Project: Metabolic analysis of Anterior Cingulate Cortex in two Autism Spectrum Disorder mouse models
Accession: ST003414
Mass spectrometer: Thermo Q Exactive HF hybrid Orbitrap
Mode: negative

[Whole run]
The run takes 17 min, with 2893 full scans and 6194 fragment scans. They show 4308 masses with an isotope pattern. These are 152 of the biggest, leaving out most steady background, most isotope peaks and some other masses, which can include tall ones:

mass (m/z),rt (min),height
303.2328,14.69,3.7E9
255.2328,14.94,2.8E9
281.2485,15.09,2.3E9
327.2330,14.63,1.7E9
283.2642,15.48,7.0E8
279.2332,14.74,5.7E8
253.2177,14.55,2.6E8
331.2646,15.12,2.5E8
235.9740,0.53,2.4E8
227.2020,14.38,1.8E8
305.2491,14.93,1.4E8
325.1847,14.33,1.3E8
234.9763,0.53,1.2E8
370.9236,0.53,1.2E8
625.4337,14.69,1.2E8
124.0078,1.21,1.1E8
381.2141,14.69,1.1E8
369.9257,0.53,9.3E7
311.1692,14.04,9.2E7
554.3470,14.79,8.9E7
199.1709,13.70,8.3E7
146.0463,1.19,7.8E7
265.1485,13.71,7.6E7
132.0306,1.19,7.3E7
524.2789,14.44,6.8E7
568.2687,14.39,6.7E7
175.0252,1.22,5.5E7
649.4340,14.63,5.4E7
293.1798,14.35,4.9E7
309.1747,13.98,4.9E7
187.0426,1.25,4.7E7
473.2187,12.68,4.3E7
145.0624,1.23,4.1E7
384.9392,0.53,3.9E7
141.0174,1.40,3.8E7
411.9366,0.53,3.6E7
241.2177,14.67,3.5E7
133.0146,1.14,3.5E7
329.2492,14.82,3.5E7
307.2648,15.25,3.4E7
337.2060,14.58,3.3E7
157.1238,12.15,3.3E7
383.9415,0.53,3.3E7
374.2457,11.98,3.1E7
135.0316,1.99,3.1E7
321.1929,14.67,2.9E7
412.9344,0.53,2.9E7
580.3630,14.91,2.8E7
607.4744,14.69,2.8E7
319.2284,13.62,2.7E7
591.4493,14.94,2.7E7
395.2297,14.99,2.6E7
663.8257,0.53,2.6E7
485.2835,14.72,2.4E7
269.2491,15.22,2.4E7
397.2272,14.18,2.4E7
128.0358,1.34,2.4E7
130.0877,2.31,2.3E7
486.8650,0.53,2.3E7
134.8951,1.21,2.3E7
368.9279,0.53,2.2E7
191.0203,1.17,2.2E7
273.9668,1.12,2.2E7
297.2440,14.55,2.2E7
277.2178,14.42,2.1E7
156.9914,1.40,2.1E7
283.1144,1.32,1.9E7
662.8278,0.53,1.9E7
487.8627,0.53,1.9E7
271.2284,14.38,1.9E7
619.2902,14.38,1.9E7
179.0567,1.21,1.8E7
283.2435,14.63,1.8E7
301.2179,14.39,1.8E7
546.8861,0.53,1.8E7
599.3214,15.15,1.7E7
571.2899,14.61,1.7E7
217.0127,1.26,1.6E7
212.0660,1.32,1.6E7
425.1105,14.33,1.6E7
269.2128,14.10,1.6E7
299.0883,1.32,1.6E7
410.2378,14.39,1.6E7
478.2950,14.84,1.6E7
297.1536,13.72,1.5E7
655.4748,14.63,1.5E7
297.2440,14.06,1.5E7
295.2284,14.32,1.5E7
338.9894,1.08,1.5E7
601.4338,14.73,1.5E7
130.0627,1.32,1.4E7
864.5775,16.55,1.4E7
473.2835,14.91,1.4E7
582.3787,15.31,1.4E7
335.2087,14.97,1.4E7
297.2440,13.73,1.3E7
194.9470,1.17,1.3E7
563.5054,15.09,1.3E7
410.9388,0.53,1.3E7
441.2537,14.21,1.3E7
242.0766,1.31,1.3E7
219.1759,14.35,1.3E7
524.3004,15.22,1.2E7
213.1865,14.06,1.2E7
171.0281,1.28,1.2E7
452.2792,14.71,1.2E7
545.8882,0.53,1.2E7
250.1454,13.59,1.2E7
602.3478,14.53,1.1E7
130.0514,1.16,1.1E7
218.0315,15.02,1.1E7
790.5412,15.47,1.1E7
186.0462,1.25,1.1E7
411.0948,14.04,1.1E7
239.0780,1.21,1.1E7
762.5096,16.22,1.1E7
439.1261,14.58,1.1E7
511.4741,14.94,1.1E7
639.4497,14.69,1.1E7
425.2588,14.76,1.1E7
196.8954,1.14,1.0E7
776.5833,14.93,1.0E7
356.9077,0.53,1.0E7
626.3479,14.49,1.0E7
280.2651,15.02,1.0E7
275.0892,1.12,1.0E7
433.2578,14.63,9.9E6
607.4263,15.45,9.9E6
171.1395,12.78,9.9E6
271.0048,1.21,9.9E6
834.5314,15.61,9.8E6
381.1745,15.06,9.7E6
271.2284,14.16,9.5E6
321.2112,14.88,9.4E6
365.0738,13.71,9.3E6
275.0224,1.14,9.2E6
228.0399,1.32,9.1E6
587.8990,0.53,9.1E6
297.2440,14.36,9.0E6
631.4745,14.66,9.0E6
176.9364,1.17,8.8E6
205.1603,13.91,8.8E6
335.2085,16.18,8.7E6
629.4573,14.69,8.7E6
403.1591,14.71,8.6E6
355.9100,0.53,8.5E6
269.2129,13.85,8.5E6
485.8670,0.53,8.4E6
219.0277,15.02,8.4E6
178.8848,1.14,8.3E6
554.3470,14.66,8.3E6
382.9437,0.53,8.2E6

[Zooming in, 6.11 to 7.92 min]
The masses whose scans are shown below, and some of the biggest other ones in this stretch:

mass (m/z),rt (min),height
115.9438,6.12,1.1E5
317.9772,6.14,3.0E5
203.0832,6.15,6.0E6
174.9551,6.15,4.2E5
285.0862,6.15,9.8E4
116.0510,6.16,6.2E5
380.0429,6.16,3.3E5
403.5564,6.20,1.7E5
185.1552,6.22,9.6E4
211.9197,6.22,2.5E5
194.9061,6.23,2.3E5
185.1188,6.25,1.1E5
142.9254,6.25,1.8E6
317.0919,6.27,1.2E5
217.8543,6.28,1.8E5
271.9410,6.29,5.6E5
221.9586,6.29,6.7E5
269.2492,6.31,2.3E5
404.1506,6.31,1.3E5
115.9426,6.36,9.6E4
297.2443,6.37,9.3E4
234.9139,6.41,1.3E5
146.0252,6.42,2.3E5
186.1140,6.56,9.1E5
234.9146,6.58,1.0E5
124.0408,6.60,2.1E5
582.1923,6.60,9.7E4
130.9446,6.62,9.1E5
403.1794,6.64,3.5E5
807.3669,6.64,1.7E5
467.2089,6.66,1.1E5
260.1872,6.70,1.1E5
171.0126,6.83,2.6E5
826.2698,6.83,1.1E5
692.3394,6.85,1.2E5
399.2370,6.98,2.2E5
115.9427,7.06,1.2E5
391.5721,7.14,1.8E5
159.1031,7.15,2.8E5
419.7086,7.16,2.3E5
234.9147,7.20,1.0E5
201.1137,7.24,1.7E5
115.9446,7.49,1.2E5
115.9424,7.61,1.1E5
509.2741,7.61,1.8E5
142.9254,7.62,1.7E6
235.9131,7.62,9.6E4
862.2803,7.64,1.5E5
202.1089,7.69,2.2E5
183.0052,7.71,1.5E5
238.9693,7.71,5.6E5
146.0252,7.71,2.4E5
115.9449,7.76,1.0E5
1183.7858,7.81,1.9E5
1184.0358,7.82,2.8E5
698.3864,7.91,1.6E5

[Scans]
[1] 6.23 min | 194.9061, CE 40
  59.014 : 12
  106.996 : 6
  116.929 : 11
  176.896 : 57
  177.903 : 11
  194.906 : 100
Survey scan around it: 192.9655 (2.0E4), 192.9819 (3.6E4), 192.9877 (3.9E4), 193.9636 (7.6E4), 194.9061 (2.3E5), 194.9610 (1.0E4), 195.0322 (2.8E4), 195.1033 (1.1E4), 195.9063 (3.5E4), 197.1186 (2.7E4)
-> Reads as inorganic or metal-containing ion.

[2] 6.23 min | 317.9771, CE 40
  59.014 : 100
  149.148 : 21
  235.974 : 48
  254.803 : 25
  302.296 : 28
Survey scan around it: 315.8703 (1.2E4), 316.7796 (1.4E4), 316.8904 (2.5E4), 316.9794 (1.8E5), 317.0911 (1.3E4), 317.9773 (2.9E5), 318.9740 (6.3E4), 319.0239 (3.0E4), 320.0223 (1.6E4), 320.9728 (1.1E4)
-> Likely salt cluster ion: C6H11NO8PNaK-. This scan alone may not settle the call.

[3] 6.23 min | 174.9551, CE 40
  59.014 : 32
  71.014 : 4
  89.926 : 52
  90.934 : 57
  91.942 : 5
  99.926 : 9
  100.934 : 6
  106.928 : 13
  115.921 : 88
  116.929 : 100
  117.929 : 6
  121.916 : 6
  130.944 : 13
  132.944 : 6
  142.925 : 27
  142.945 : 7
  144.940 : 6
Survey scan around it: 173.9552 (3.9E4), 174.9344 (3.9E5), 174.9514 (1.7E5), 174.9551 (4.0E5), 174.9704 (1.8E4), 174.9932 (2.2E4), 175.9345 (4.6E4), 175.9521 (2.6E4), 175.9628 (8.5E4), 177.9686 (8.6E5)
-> Reads as inorganic or metal-containing ion. The spectrum may be mixed.

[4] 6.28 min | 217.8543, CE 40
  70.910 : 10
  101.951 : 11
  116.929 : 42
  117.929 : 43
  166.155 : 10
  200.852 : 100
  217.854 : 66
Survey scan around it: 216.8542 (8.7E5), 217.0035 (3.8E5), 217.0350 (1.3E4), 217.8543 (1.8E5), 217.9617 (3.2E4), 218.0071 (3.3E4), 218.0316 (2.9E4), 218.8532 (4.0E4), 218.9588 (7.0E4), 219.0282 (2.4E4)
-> Reads as inorganic or metal-containing ion.

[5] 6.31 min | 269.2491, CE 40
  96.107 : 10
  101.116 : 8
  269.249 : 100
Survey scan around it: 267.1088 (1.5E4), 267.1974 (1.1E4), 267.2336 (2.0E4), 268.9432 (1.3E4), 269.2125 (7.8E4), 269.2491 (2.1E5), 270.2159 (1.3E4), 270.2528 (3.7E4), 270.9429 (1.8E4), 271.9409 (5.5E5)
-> Composition C17H33O2-; not identified further. This scan alone may not settle the call.

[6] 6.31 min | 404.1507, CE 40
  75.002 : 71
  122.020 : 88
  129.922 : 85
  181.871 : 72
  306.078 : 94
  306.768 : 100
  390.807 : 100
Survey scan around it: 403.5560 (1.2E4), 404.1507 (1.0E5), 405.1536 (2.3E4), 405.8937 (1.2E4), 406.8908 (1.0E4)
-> Composition C16H26N3O7S-; not identified further. This scan alone may not settle the call. Much of the strong signal is not assigned to this ion.

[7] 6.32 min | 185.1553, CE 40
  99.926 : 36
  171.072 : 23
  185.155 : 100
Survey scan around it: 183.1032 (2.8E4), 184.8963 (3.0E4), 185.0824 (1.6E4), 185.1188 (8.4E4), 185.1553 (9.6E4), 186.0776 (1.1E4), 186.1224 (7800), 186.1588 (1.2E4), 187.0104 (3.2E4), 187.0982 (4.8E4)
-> Composition C11H21O2-; not identified further. This scan alone may not settle the call. The spectrum may be mixed.

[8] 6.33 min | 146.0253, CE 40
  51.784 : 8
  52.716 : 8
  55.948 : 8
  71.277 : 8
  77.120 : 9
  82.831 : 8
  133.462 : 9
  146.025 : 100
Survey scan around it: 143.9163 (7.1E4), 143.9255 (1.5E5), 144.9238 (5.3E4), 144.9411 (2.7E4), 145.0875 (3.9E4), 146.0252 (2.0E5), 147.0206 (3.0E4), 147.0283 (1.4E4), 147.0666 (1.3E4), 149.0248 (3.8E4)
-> Composition C8H4NO2-; not identified further. This scan alone may not settle the call.

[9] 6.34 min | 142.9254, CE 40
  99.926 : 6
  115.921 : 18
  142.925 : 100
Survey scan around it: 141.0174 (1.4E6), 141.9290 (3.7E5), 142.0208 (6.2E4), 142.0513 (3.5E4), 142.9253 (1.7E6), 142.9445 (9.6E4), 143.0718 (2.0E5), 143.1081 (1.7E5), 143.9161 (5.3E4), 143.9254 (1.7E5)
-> Ion formula probably C3BrN2-.

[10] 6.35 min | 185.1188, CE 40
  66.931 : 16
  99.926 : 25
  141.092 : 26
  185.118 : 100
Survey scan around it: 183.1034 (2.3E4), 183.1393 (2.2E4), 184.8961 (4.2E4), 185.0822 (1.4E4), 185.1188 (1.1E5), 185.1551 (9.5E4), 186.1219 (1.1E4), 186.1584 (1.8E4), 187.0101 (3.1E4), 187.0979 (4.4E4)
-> Composition C10H17O3-; not identified further. The spectrum may be mixed.

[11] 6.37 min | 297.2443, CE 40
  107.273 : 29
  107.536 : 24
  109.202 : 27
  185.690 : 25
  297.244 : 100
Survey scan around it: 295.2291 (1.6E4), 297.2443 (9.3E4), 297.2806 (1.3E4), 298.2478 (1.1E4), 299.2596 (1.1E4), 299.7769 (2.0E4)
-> Ion formula probably C18H33O3-. This scan alone may not settle the call.

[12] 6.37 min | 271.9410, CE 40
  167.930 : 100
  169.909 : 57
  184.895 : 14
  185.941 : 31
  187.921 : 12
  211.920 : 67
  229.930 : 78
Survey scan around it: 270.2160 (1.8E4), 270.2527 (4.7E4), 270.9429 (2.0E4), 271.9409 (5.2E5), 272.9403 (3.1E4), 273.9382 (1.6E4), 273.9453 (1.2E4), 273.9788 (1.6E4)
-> Reads as inorganic or metal-containing ion.

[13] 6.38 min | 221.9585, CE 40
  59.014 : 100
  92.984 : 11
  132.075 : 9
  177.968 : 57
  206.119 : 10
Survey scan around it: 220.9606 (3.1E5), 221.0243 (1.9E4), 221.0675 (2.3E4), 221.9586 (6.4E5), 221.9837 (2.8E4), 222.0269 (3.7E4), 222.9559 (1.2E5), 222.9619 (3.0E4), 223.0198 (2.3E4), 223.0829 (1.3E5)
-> Losses from the precursor: CO2 to 177.968.

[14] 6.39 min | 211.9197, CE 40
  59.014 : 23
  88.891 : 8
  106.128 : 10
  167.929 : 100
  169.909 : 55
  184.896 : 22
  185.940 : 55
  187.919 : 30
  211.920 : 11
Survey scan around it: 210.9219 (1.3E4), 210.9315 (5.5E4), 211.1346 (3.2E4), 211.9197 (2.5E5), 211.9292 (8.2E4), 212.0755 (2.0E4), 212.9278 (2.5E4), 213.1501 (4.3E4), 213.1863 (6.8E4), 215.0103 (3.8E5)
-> Reads as inorganic or metal-containing ion.

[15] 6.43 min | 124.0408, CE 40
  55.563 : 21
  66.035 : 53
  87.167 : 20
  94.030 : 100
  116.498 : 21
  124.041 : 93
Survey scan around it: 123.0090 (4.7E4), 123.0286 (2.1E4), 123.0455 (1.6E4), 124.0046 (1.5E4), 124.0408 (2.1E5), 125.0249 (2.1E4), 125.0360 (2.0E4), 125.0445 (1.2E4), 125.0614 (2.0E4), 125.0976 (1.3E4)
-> Likely formula C6H7NO2 ([M-H]-, ion C6H6NO2-). Class: Organooxygen compounds.
Peak formulas, by exact mass:
66.035 C4H4N- loss of C2H2O2
94.030 C5H4NO- loss of CH2O
124.041 C6H6NO2- (precursor)
Structure candidates for C6H7NO2 [M-H]-, most likely first:
5-(hydroxymethyl)-1H-pyrrole-2-carbaldehyde, O=Cc1ccc(CO)[nH]1, p=0.33
4-(hydroxymethyl)-1H-pyrrole-2-carbaldehyde, O=Cc1cc(CO)c[nH]1, p=0.11
3-(hydroxymethyl)-1H-pyrrole-2-carbaldehyde, O=Cc1[nH]ccc1CO, p=0.03
not listed, p=0.53

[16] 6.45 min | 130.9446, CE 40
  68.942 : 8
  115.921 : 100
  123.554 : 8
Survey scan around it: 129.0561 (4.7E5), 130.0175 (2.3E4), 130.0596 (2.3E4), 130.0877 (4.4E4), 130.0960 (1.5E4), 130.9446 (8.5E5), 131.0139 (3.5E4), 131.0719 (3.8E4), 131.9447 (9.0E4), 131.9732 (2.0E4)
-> Reads as inorganic or metal-containing ion. This scan alone may not settle the call.

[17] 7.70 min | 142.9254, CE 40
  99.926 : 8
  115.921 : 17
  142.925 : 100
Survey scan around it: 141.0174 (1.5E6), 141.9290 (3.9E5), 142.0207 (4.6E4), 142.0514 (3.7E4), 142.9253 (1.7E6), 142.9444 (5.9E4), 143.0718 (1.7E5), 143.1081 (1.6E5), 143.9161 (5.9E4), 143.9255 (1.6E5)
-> Ion formula probably C3BrN2-.

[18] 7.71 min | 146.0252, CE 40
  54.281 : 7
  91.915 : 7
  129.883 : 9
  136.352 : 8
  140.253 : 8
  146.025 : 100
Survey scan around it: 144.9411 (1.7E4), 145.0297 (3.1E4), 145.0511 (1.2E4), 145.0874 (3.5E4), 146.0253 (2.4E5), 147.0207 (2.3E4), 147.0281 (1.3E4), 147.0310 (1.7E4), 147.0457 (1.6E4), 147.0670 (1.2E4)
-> Ion formula probably C8H4NO2-. This scan alone may not settle the call.

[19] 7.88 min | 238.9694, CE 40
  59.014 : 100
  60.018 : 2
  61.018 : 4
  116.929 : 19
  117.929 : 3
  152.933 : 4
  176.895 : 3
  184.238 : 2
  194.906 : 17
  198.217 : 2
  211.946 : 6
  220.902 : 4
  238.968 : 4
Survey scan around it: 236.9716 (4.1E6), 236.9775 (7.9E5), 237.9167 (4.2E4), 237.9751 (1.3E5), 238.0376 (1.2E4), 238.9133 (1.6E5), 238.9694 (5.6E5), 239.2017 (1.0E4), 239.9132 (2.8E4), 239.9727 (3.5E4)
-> Formula candidates: C6H7O6S2- 0.51. If right, neutral C6H8O6S2, [M-H]-.

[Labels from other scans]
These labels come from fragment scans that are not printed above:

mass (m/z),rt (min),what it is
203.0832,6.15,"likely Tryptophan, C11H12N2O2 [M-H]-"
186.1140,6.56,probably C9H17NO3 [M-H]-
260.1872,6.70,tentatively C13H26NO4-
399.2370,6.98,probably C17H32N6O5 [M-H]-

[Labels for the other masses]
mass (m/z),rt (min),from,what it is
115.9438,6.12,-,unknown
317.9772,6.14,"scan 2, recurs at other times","probably a salt cluster ion (perhaps background, or a peak's tail)"
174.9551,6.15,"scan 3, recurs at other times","probably an inorganic or metal-containing ion (perhaps background, or a peak's tail)"
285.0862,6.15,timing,probably [M-H+CH3COONa]- of the molecule that gives 203.0832 (likely Tryptophan)
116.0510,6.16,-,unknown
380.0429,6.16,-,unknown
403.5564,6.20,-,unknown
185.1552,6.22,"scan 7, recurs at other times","probably C11H21O2- (the spectrum may be mixed) (perhaps background, or a peak's tail)"
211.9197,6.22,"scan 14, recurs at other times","probably an inorganic or metal-containing ion (perhaps background, or a peak's tail)"
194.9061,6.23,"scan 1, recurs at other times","probably an inorganic or metal-containing ion (perhaps background, or a peak's tail)"
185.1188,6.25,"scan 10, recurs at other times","probably C10H17O3- (the spectrum may be mixed) (perhaps background, or a peak's tail)"
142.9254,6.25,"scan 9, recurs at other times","tentatively C3BrN2- (perhaps background, or a peak's tail)"
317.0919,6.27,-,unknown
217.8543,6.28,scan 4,probably an inorganic or metal-containing ion
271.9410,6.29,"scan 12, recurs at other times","probably an inorganic or metal-containing ion (perhaps background, or a peak's tail)"
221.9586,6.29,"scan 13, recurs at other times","unknown (perhaps background, or a peak's tail)"
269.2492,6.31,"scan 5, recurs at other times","probably C17H33O2- (perhaps background, or a peak's tail)"
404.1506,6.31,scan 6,probably C16H26N3O7S- (the spectrum may be mixed)
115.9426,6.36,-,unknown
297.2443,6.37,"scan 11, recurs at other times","tentatively C18H33O3- (perhaps background, or a peak's tail)"
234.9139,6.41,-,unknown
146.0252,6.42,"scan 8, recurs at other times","probably C8H4NO2- (perhaps background, or a peak's tail)"
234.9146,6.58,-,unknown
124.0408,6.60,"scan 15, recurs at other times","probably C6H7NO2 [M-H]- (perhaps background, or a peak's tail)"
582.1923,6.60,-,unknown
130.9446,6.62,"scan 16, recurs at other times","probably an inorganic or metal-containing ion (perhaps background, or a peak's tail)"
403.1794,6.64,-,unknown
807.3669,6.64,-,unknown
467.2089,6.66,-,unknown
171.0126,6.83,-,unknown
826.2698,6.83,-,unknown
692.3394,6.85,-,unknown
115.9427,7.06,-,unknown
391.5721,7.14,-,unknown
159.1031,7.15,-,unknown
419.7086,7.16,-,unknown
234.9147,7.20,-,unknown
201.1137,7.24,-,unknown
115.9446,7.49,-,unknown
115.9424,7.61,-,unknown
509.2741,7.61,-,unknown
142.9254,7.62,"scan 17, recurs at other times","tentatively C3BrN2- (perhaps background, or a peak's tail)"
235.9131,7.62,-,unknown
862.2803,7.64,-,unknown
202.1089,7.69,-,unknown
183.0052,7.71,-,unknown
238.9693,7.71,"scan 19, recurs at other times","unknown (perhaps background, or a peak's tail)"
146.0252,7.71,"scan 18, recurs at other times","tentatively C8H4NO2- (perhaps background, or a peak's tail)"
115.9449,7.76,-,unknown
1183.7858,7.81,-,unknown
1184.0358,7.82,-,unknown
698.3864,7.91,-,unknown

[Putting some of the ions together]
- At 6.15 min, 2 masses probably come from one molecule, likely Tryptophan (C11H12N2O2): 203.0832 [M-H]- and 285.0862 [M-H+CH3COONa]-.